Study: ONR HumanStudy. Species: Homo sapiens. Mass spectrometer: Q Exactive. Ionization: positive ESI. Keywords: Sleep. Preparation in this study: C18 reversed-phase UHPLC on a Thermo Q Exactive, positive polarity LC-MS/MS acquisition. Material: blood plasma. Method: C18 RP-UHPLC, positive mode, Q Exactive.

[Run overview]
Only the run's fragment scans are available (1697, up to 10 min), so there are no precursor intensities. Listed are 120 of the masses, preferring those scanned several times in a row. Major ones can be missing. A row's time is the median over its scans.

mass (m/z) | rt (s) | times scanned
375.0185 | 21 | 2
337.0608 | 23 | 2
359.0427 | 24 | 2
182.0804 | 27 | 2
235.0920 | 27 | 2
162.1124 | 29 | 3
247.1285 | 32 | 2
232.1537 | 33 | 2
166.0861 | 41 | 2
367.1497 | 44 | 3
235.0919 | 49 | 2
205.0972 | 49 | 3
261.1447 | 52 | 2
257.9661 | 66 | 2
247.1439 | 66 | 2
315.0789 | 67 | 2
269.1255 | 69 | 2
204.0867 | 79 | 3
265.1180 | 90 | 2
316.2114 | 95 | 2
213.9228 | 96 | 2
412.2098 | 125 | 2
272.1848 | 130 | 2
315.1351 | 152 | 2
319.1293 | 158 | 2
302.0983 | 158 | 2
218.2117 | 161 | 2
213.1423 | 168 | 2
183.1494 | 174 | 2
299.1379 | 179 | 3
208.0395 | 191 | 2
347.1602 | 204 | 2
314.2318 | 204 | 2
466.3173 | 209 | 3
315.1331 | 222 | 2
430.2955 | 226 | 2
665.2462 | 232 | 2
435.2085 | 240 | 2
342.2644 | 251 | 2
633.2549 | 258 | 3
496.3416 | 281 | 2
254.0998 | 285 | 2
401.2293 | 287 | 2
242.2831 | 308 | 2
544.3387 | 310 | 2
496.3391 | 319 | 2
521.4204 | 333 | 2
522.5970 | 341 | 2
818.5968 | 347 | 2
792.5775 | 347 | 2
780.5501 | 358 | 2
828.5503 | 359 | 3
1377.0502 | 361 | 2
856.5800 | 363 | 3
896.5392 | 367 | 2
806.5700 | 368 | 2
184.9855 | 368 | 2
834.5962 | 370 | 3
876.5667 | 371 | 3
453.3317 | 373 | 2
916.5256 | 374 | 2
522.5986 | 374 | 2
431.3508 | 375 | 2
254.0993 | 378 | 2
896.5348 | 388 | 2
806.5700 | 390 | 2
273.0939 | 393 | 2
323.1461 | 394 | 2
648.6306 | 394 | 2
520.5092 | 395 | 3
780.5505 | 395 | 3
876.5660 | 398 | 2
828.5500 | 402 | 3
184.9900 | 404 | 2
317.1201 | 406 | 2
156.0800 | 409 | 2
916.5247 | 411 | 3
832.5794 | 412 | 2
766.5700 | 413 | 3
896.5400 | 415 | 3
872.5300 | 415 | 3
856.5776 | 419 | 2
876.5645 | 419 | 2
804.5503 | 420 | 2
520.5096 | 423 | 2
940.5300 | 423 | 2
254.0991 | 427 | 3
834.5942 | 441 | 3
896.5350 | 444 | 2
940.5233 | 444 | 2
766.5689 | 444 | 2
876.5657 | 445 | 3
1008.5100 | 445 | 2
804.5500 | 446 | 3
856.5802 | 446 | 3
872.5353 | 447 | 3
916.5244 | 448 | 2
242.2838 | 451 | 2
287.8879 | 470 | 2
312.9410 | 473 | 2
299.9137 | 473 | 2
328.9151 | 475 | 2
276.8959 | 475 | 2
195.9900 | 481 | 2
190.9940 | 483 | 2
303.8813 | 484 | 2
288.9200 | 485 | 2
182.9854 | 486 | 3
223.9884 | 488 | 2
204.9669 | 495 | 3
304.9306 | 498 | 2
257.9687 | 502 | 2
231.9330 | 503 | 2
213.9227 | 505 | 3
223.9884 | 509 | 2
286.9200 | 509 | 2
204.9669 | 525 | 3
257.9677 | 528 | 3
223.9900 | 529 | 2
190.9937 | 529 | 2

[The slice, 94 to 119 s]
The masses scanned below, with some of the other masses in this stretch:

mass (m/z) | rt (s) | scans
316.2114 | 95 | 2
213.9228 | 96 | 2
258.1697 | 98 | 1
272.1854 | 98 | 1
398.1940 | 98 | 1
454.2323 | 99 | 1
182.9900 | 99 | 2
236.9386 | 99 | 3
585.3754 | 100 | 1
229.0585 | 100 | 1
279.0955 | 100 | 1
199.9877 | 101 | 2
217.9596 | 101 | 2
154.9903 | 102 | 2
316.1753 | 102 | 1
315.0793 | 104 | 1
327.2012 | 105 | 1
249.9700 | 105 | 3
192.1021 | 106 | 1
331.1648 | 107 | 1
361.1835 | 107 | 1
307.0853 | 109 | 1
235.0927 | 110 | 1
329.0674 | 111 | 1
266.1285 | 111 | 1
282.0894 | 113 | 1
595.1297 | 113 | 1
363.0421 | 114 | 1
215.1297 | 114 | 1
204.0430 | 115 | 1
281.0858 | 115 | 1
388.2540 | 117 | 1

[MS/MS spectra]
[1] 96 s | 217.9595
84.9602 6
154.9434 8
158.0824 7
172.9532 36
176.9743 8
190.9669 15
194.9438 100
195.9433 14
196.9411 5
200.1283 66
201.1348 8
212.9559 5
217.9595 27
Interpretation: Reads as inorganic or metal-containing ion. Confidence 0.80.

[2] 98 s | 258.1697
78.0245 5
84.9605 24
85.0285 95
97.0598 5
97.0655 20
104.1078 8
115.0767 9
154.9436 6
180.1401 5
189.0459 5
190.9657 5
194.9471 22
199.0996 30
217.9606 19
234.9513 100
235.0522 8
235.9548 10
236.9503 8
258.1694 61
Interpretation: The ion is C13H24NO4+. Much of the strong signal is not assigned to this ion.

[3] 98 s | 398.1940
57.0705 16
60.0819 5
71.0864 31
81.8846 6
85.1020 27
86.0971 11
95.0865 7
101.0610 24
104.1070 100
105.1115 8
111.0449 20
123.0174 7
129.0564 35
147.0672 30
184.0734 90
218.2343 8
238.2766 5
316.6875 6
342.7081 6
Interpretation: A weak lead: LPC 8:1;O, C16H32NO8P, [M+H]+. Confidence 0.56.
Peaks:
- m/z 57.0705 C4H9+
- m/z 60.0819 C3H10N+
- m/z 71.0864 C5H11+
- m/z 85.1020 C6H13+
- m/z 86.0971 C5H12N+
- m/z 95.0865 C7H11+
- m/z 104.1070 C5H14NO+
- m/z 111.0449 C6H7O2+
- m/z 129.0564 C9H7N+•
- m/z 147.0672 C9H9NO+•
- m/z 184.0734 C5H15NO4P+

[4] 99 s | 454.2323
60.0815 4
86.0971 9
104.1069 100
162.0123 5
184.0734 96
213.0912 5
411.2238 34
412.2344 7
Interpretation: Small ions: 104.1069 C5H14NO+, 86.0971 C5H12N+. Often a marker: 104.1069 (choline); isomers are possible.

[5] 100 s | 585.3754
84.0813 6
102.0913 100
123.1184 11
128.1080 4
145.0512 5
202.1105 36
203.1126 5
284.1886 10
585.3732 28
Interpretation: Best ion formula, uncertain: C30H53N2O9+. Confidence 0.69.
Chance of each structure for C30H52N2O9 [M+H]+:
- CC1(C)CC(OC(=O)CCC(=O)OC2CC(C)(C)N(CCOC(=O)CCC(=O)O)C(C)(C)C2)CC(C)(C)N1CCO (in silico), p=0.10
- something else, p=0.90
Peaks:
- m/z 84.0813 C5H10N+
- m/z 102.0913 C5H12NO+
- m/z 128.1080 C7H14NO+
- m/z 202.1105 C12H14N2O+•
- m/z 284.1886 C18H24N2O+•
- m/z 585.3732 precursor

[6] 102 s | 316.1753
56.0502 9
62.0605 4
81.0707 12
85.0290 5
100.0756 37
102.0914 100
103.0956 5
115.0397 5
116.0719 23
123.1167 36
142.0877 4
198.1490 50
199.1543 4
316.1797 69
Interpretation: Candidate ion formulas, none certain: C15H26NO6+ 0.71. Assuming C15H26NO6+: assigned ions: 198.1490 C11H20NO2+, 123.1167 C9H15+, 115.0397 C5H7O3+, 102.0914 C5H12NO+, 100.0756 C5H10NO+, 85.0290 C4H5O2+, 81.0707 C6H9+, 62.0605 C2H8NO+, 56.0502 C3H6N+.

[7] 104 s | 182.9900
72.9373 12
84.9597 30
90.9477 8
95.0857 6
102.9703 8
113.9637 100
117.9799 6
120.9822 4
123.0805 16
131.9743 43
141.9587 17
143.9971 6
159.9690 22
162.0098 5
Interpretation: Reads as inorganic or metal-containing ion. Confidence 0.80.

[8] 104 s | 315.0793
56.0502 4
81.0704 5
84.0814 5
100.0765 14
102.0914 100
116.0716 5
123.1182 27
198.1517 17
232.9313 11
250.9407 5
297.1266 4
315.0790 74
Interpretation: Likely EDTA, O=C(O)CN(CCN(CC(=O)O)CC(=O)O)CC(=O)O (C10H16N2O8, [M+Na]+). Confidence 0.78. Likely class: Carboxylic acids and derivatives. A better scan would help confirm this.
Chance of each structure for C10H16N2O8 [M+Na]+:
- EDTA, O=C(O)CN(CCN(CC(=O)O)CC(=O)O)CC(=O)O, p=0.78
- O=CC(O)N(CCN(CC(=O)O)CC(=O)O)CC(=O)O, p=0.04
- something else, p=0.18
Peaks:
- m/z 56.0502 C3H6N+
- m/z 81.0704 C6H9+
- m/z 84.0814 C5H10N+
- m/z 100.0765 C5H10NO+
- m/z 102.0914 C5H12NO+
- m/z 116.0716 C5H10NO2+
- m/z 315.0790 precursor

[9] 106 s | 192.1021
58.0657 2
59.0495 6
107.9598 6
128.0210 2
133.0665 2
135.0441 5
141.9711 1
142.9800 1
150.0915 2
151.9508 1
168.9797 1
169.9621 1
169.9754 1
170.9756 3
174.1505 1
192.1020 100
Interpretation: Best ion formula, uncertain: C11H14NO2+.

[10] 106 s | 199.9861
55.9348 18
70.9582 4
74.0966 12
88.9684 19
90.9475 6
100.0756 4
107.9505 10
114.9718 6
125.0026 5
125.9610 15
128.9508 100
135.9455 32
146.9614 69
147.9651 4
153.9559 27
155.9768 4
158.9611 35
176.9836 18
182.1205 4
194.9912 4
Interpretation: Reads as inorganic or metal-containing ion. Confidence 0.80.

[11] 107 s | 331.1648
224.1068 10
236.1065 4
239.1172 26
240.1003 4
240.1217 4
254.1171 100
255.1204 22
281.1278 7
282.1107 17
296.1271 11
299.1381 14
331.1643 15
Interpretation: Likely formula C18H22N2O4 ([M+H]+, ion C18H23N2O4+). Confidence 0.82.
Peaks:
- m/z 224.1068 C15H14NO+
- m/z 236.1065 C16H14NO+
- m/z 239.1172 C15H15N2O+ (C3H8O3 lost)
- m/z 240.1003 C15H14NO2+ (C3H9NO2 lost)
- m/z 254.1171 C16H16NO2+ (C2H7NO2 lost)
- m/z 281.1278 C17H17N2O2+
- m/z 282.1107 C17H16NO3+
- m/z 296.1271 C18H18NO3+ (H2O + NH3 lost)
- m/z 299.1381 C17H19N2O3+ (CH4O lost)
- m/z 331.1643 precursor

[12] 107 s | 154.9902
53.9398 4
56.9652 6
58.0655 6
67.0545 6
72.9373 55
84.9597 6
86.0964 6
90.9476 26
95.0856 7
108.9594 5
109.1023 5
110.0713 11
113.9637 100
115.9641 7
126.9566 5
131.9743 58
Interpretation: Reads as inorganic or metal-containing ion. Confidence 0.80.

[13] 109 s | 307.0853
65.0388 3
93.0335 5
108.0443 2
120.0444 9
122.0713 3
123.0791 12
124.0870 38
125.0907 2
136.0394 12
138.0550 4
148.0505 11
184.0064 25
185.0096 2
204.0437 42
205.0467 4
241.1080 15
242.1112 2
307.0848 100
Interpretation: Likely Cc1cc(C)nc(NS(=O)(=O)c2ccc(NC=O)cc2)n1 (C13H14N4O3S, [M+H]+). Confidence 0.73. Likely class: Benzene and substituted derivatives.
Chance of each structure for C13H14N4O3S [M+H]+:
- Cc1cc(C)nc(NS(=O)(=O)c2ccc(NC=O)cc2)n1, p=0.73
- something else, p=0.27
Peaks:
- m/z 65.0388 C5H5+
- m/z 93.0335 C6H5O+
- m/z 108.0443 C6H6NO+
- m/z 120.0444 C7H6NO+ from *c1ccc(NC=O)cc1
- m/z 122.0713 C6H8N3+ from *Nc1nc(C)cc(C)n1
- m/z 123.0791 C6H9N3+•
- m/z 124.0870 C6H10N3+ from *Nc1nc(C)cc(C)n1
- m/z 136.0394 C7H6NO2+
- m/z 138.0550 C7H8NO2+
- m/z 148.0505 C7H6N3O+
- m/z 184.0064 C7H6NO3S+ from *S(=O)(=O)c1ccc(NC=O)cc1
- m/z 204.0437 C6H10N3O3S+
- m/z 241.1080 C13H13N4O+ (H2O2S lost)
- m/z 307.0848 precursor

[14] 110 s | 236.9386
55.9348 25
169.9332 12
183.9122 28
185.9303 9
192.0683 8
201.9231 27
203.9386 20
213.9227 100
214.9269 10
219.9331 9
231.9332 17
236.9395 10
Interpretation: Reads as inorganic or metal-containing ion. Confidence 0.80.

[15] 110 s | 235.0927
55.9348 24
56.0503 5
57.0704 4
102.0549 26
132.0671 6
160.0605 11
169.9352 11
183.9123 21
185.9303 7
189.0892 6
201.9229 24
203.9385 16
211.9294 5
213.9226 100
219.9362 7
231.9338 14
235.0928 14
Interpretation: Best ion formula, uncertain: C11H16NaO4+. A better scan would help confirm this. Much of the strong signal is not assigned to this ion.

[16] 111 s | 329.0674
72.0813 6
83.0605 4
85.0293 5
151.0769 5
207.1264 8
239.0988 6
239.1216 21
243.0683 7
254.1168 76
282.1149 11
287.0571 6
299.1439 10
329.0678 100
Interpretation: Appears at about the same time as scan 13, and together they fit one molecule, C13H14N4O3S, as [M+H]+ there and [M+Na]+ here. That would make the ion C13H14N4NaO3S+.

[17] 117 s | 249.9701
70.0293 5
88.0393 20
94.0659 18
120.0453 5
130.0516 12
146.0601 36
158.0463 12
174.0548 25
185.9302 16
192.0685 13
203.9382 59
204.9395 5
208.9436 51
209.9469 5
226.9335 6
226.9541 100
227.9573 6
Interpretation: Reads as inorganic or metal-containing ion. A better scan would help confirm this. Confidence 0.77.

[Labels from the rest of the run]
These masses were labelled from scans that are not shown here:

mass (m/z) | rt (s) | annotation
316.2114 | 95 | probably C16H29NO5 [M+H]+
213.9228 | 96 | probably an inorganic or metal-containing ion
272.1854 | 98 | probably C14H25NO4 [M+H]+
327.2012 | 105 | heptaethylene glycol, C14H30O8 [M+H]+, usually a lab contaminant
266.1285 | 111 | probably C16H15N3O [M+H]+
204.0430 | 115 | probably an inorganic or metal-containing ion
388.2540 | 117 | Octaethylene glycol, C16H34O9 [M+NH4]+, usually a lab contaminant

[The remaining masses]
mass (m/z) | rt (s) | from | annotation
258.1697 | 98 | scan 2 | probably C13H24NO4+ (the spectrum may be mixed)
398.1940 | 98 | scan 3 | tentatively LPC 8:1;O, C16H32NO8P [M+H]+
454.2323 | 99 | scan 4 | no label
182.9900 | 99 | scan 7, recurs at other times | probably an inorganic or metal-containing ion (perhaps background, or a peak's tail)
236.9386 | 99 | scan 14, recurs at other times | probably an inorganic or metal-containing ion (perhaps background, or a peak's tail)
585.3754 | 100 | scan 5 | tentatively C30H53N2O9+
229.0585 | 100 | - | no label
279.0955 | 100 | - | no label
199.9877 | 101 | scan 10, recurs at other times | probably an inorganic or metal-containing ion (perhaps background, or a peak's tail)
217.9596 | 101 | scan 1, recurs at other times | probably an inorganic or metal-containing ion (perhaps background, or a peak's tail)
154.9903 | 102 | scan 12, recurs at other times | probably an inorganic or metal-containing ion (perhaps background, or a peak's tail)
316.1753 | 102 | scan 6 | no label
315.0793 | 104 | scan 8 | likely EDTA, C10H16N2O8 [M+Na]+, usually a lab contaminant
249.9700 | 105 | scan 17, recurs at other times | probably an inorganic or metal-containing ion (perhaps background, or a peak's tail)
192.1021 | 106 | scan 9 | tentatively C11H14NO2+
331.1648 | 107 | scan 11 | probably C18H22N2O4 [M+H]+
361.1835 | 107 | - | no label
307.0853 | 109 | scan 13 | likely Cc1cc(C)nc(NS(=O)(=O)c2ccc(NC=O)cc2)n1, C13H14N4O3S [M+H]+
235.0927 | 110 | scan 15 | tentatively C11H16NaO4+ (the spectrum may be mixed)
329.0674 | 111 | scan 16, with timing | probably [M+Na]+ of the molecule that gives 307.0853 (likely Cc1cc(C)nc(NS(=O)(=O)c2ccc(NC=O)cc2)n1)
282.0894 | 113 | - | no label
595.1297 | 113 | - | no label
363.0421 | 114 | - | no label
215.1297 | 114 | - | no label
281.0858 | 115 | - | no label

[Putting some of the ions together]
- At 109 s, 2 masses probably come from one molecule, likely Cc1cc(C)nc(NS(=O)(=O)c2ccc(NC=O)cc2)n1 (C13H14N4O3S): 307.0853 [M+H]+ and 329.0674 [M+Na]+.